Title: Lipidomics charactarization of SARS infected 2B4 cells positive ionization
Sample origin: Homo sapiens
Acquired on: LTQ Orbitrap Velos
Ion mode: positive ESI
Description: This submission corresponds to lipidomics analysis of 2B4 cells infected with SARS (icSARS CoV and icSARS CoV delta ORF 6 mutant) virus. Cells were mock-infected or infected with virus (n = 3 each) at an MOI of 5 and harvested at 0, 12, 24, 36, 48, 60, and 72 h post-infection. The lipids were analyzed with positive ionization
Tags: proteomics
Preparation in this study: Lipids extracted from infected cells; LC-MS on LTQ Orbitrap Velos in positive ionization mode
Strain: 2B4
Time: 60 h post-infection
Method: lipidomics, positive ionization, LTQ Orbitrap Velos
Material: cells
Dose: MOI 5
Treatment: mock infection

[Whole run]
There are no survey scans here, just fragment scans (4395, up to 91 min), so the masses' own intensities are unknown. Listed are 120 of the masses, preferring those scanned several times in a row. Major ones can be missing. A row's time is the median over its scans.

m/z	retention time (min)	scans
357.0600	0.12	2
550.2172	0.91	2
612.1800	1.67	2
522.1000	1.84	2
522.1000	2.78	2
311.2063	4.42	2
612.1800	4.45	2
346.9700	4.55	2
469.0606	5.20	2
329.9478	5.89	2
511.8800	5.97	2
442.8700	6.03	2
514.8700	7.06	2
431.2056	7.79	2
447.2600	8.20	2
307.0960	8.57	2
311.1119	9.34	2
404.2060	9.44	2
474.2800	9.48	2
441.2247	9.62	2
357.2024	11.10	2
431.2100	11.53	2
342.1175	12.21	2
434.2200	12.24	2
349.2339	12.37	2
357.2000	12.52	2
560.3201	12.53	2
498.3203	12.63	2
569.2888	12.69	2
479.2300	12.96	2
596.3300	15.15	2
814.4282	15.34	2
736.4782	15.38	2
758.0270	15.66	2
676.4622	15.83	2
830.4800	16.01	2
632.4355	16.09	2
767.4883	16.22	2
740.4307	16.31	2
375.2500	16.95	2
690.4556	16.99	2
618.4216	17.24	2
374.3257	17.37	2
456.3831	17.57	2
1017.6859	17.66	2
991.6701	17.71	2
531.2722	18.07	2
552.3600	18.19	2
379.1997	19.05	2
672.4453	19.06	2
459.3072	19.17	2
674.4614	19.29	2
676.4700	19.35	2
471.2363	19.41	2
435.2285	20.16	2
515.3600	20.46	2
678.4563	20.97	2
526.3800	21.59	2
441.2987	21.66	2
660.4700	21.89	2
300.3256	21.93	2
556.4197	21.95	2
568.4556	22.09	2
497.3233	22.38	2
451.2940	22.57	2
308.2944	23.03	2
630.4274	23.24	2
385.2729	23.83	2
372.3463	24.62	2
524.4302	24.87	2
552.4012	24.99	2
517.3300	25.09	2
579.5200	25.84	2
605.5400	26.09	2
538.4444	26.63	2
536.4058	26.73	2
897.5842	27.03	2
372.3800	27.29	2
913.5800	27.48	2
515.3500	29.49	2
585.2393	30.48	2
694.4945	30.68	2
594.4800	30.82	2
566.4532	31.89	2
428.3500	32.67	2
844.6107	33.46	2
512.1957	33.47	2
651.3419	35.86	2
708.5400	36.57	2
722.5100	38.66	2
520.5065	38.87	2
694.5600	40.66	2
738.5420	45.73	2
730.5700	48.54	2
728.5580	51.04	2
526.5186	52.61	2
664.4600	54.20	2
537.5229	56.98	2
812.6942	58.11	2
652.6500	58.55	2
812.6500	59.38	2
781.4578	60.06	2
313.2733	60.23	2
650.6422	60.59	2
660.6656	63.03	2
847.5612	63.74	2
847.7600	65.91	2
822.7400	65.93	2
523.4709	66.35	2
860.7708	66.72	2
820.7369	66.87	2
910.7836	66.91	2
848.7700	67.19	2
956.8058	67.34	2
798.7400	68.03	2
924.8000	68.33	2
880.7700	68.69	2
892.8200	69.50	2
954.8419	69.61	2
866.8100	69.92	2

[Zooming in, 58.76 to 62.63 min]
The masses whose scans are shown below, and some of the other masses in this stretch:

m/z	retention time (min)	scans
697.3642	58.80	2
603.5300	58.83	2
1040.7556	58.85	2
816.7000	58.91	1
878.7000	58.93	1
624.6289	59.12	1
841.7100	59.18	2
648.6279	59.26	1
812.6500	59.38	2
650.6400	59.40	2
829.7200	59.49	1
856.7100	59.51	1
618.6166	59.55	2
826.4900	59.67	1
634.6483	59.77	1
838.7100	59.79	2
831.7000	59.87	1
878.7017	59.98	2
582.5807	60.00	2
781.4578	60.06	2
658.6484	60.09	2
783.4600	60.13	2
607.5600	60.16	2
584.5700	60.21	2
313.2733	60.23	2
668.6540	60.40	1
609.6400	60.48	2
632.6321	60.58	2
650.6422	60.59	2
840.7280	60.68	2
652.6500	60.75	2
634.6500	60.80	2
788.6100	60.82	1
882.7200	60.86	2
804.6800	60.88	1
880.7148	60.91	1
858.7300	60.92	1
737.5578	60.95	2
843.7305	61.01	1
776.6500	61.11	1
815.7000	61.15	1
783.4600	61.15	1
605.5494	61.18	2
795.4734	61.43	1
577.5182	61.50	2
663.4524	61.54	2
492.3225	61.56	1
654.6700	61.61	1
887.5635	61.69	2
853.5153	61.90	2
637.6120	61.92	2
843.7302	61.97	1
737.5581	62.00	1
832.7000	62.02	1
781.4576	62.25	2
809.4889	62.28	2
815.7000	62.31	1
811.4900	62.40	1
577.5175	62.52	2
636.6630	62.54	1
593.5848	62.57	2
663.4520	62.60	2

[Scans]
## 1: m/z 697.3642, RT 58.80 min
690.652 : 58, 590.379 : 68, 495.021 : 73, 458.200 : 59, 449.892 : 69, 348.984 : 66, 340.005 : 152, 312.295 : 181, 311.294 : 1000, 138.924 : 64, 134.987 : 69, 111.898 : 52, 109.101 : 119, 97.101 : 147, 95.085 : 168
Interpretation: Small ions: 109.101 C8H13+, 97.101 C7H13+, 95.085 C7H11+. Candidate ion formulas, none certain: C36H54N2NaO10+, score 0.12. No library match.

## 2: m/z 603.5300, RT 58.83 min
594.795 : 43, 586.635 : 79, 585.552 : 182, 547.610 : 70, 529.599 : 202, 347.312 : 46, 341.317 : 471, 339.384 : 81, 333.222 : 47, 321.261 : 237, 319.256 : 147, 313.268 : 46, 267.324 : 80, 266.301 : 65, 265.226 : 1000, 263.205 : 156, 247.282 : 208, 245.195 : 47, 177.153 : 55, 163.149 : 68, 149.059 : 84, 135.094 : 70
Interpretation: Composition C39H71O4+; not identified further. This scan alone may not settle the call.

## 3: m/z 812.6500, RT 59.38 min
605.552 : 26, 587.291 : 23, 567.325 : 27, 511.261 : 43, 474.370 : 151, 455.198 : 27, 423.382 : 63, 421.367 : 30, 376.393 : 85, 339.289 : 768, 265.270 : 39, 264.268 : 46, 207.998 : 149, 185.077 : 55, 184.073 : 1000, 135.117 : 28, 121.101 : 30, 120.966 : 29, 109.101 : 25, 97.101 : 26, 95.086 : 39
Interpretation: Best ion formula, uncertain: C47H91NO7P+. Confidence 0.79.
Annotated peaks: m/z 184.073 C5H15NO4P+ | m/z 264.268 C18H34N+ | m/z 339.289 C21H39O3+ | m/z 376.393 C26H50N+ | m/z 423.382 C27H51O3+ | m/z 474.370 C26H53NO4P+

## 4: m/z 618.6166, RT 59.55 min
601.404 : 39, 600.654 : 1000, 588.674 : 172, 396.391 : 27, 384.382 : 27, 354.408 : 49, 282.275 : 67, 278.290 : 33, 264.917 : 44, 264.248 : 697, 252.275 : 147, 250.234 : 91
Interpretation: Composition C41H80NO2+; not identified further. This scan alone may not settle the call. Some main peaks are unassigned, so the spectrum may be mixed.

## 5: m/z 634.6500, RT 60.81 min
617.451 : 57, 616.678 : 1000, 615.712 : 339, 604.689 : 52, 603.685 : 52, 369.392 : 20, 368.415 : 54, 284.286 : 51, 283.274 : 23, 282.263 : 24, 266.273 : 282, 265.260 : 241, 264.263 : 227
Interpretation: Reads as inorganic or metal-containing ion. This scan alone may not settle the call. Confidence 0.78.

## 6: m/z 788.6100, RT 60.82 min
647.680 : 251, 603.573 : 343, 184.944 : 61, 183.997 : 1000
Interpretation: Best ion formula, uncertain: C44H87NO8P+. This scan alone may not settle the call. Some main peaks are unassigned, so the spectrum may be mixed.

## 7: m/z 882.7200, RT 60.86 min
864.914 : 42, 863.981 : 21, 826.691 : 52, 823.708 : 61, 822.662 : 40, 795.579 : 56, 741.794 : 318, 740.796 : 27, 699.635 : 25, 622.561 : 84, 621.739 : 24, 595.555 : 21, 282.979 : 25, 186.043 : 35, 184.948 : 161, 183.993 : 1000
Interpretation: Best ion formula, uncertain: C52H99NO7P+. What was isolated is the M+2 isotope of that ion.

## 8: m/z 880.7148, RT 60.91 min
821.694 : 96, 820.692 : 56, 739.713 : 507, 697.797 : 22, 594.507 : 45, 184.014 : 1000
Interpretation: Best ion formula, uncertain: C52H99NO7P+.
Annotated peaks: m/z 820.692 C50H95NO5P+ (loss of C2H4O2)

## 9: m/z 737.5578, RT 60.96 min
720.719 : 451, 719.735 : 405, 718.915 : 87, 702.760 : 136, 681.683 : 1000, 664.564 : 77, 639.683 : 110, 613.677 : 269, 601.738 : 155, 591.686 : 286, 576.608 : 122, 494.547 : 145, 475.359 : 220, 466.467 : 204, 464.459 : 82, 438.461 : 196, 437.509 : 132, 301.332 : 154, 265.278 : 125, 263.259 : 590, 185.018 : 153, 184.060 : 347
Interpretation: Best ion formula, uncertain: C42H78N2O6P+. This scan alone may not settle the call.

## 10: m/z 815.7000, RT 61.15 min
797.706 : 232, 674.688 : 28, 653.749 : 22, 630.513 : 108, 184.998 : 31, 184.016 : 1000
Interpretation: A weak lead: PE-Cer 45:1;O2, C47H95N2O6P, [M+H]+. This scan alone may not settle the call. Confidence 0.67.
Annotated peaks: m/z 184.016 C7H7NO3P+

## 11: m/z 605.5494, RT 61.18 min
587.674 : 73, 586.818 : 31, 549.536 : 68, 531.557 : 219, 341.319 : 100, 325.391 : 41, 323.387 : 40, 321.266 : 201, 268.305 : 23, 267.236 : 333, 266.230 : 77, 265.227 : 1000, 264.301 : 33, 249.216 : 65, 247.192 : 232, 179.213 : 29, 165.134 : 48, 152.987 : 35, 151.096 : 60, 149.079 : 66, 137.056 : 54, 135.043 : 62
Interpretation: Best ion formula, uncertain: C39H73O4+. This scan alone may not settle the call.

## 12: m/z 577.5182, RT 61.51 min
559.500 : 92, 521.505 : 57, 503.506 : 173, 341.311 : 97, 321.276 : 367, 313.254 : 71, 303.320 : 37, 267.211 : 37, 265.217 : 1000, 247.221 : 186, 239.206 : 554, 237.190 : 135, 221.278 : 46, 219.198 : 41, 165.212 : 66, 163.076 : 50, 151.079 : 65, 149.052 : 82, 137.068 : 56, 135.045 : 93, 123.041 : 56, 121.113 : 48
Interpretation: Best ion formula, uncertain: C37H69O4+.

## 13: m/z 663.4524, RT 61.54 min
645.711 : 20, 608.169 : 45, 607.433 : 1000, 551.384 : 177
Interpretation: Composition C42H64O4P+; not identified further. This scan alone may not settle the call.

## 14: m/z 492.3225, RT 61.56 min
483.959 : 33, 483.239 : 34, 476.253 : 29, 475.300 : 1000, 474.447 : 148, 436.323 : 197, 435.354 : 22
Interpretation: Best ion formula, uncertain: C28H47NO4P+. This ion alone may not settle the call.

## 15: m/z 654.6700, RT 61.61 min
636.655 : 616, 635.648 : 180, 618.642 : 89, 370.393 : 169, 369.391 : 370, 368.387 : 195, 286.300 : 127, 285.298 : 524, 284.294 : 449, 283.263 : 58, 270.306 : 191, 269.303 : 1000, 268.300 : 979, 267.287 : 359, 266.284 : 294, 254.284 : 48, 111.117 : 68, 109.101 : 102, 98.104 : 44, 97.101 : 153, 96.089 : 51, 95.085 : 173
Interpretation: Small ions: 111.117 C8H15+, 109.101 C8H13+, 97.101 C7H13+, 95.085 C7H11+. No formula scored well. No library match.

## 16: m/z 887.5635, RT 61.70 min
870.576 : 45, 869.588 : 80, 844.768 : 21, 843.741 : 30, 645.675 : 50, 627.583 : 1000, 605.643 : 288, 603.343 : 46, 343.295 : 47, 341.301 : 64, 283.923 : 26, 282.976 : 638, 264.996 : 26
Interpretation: C45H85NaO13P+; most likely C45H85O13P as [M+Na]+. No structure assigned. Confidence 0.93. Likely class: Glycerophospholipids. This scan alone may not settle the call.

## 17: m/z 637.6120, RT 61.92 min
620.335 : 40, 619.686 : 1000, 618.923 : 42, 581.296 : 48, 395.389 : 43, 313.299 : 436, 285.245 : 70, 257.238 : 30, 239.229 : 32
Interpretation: Best ion formula, uncertain: C41H81O4+. This scan alone may not settle the call. Some main peaks are unassigned, so the spectrum may be mixed.

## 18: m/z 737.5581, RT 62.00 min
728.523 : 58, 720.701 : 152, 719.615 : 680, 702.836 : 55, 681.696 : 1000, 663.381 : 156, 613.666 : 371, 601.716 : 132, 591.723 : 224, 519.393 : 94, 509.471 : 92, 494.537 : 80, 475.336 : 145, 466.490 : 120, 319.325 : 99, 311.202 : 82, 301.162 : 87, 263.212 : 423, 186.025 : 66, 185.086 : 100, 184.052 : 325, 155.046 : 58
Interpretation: Best ion formula, uncertain: C42H78N2O6P+. This scan alone may not settle the call. Some main peaks are unassigned, so the spectrum may be mixed.

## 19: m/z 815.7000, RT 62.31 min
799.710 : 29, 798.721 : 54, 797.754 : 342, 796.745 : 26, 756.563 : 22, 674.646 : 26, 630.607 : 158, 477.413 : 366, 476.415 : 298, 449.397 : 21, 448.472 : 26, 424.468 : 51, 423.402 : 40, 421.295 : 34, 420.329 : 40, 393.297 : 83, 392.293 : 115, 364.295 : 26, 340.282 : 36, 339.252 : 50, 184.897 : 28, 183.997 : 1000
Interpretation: Composition C47H96N2O6P+; not identified further. This scan alone may not settle the call. Some main peaks are unassigned, so the spectrum may be mixed.

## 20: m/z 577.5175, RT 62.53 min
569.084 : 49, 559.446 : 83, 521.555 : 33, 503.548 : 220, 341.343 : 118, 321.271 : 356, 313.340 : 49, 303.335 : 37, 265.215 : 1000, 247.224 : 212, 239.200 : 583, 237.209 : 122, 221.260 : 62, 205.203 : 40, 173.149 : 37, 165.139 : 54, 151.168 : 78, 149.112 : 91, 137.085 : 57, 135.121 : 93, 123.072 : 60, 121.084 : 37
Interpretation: Best ion formula, uncertain: C37H69O4+. Confidence 0.55.
Annotated peaks: m/z 239.200 C15H27O2+ | m/z 265.215 C17H29O2+

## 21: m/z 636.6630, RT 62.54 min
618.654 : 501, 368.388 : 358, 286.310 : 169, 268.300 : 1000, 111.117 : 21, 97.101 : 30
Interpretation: [M+H]+ of C42H85NO2; a weak lead is N-[(2S,3R)-3-hydroxyoctadecan-2-yl]tetracosanamide, CCCCCCCCCCCCCCCCCCCCCCCC(=O)NC(C)C(O)CCCCCCCCCCCCCCC or something close to it. Confidence 0.53.
Annotated peaks: m/z 268.300 C18H38N+ | m/z 286.310 C18H40NO+ | m/z 368.388 C24H50NO+ | m/z 618.654 C42H84NO+ (loss of H2O)

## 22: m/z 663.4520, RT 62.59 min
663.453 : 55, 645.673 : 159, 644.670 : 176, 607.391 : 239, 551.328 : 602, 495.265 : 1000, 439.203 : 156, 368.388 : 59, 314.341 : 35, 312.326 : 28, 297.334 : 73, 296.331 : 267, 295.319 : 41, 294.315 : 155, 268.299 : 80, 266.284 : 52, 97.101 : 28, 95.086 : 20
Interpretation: Likely Tris(2,4-di-tert-butylphenyl)phosphate, CC(C)(C)c1ccc(OP(=O)(Oc2ccc(C(C)(C)C)cc2C(C)(C)C)Oc2ccc(C(C)(C)C)cc2C(C)(C)C)c(C(C)(C)C)c1 (C42H63O4P, [M+H]+). This scan alone may not settle the call. Confidence 0.80.
Candidates for C42H63O4P [M+H]+, with the chance of each: Tris(2,4-di-tert-butylphenyl)phosphate, CC(C)(C)c1ccc(OP(=O)(Oc2ccc(C(C)(C)C)cc2C(C)(C)C)Oc2ccc(C(C)(C)C)cc2C(C)(C)C)c(C(C)(C)C)c1 0.80 | tris(3,5-ditert-butylphenyl) phosphate, CC(C)(C)c1cc(OP(=O)(Oc2cc(C(C)(C)C)cc(C(C)(C)C)c2)Oc2cc(C(C)(C)C)cc(C(C)(C)C)c2)cc(C(C)(C)C)c1 0.03 | none of these 0.17
Annotated peaks: m/z 439.203 C26H32O4P+ | m/z 495.265 C30H40O4P+ | m/z 551.328 C34H48O4P+ | m/z 607.391 C38H56O4P+ (loss of C4H8) | m/z 663.453 precursor

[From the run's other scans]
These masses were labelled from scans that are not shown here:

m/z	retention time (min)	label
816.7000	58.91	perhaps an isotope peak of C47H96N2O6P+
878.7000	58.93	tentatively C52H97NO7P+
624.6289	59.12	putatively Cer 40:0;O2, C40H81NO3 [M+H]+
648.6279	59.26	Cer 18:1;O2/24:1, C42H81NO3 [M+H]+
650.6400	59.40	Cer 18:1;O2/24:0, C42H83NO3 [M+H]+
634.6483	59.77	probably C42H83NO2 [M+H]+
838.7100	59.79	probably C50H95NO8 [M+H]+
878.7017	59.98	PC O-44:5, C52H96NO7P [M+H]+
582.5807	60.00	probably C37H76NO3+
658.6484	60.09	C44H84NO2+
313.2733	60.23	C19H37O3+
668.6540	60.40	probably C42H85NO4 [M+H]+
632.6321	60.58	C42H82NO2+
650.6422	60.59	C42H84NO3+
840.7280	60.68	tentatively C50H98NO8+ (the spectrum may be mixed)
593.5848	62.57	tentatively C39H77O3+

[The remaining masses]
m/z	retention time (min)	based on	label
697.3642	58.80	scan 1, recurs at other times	unknown (perhaps background, or a peak's tail)
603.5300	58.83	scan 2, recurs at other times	probably C39H71O4+ (perhaps background, or a peak's tail)
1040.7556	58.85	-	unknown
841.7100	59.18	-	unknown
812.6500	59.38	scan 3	tentatively C47H91NO7P+
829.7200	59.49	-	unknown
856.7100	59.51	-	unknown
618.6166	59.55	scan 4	probably C41H80NO2+ (the spectrum may be mixed)
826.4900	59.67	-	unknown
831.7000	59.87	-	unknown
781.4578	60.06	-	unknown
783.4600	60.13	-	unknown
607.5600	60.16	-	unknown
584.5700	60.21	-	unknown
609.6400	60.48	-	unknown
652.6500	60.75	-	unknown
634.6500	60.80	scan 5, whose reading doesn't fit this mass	unknown
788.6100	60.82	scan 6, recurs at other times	tentatively C44H87NO8P+ (the spectrum may be mixed) (perhaps background, or a peak's tail)
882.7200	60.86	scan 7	perhaps an isotope peak of C52H99NO7P+
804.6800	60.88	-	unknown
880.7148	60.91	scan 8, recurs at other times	tentatively C52H99NO7P+ (perhaps background, or a peak's tail)
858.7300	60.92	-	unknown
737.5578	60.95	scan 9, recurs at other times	tentatively C42H78N2O6P+ (perhaps background, or a peak's tail)
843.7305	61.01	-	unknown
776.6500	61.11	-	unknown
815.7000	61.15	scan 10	tentatively PE-Cer 45:1;O2, C47H95N2O6P [M+H]+
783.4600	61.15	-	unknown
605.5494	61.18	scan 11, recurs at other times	tentatively C39H73O4+ (perhaps background, or a peak's tail)
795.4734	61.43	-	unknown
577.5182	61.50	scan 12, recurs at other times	tentatively C37H69O4+ (perhaps background, or a peak's tail)
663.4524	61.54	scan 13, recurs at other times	probably C42H64O4P+ (perhaps background, or a peak's tail)
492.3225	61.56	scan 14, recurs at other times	tentatively C28H47NO4P+ (perhaps background, or a peak's tail)
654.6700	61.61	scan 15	unknown
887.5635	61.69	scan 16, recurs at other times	probably C45H85O13P [M+Na]+ (perhaps background, or a peak's tail)
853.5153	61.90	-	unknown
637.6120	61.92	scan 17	tentatively C41H81O4+ (the spectrum may be mixed)
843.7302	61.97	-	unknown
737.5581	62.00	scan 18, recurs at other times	tentatively C42H78N2O6P+ (the spectrum may be mixed) (perhaps background, or a peak's tail)
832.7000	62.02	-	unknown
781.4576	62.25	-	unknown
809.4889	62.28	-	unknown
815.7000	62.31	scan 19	probably C47H96N2O6P+ (the spectrum may be mixed)
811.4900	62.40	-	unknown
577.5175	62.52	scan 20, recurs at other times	tentatively C37H69O4+ (perhaps background, or a peak's tail)
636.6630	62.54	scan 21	tentatively N-[(2S,3R)-3-hydroxyoctadecan-2-yl]tetracosanamide or an isomer, C42H85NO2 [M+H]+
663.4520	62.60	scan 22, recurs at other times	likely Tris(2,4-di-tert-butylphenyl)phosphate, C42H63O4P [M+H]+, usually a lab contaminant (perhaps background, or a peak's tail)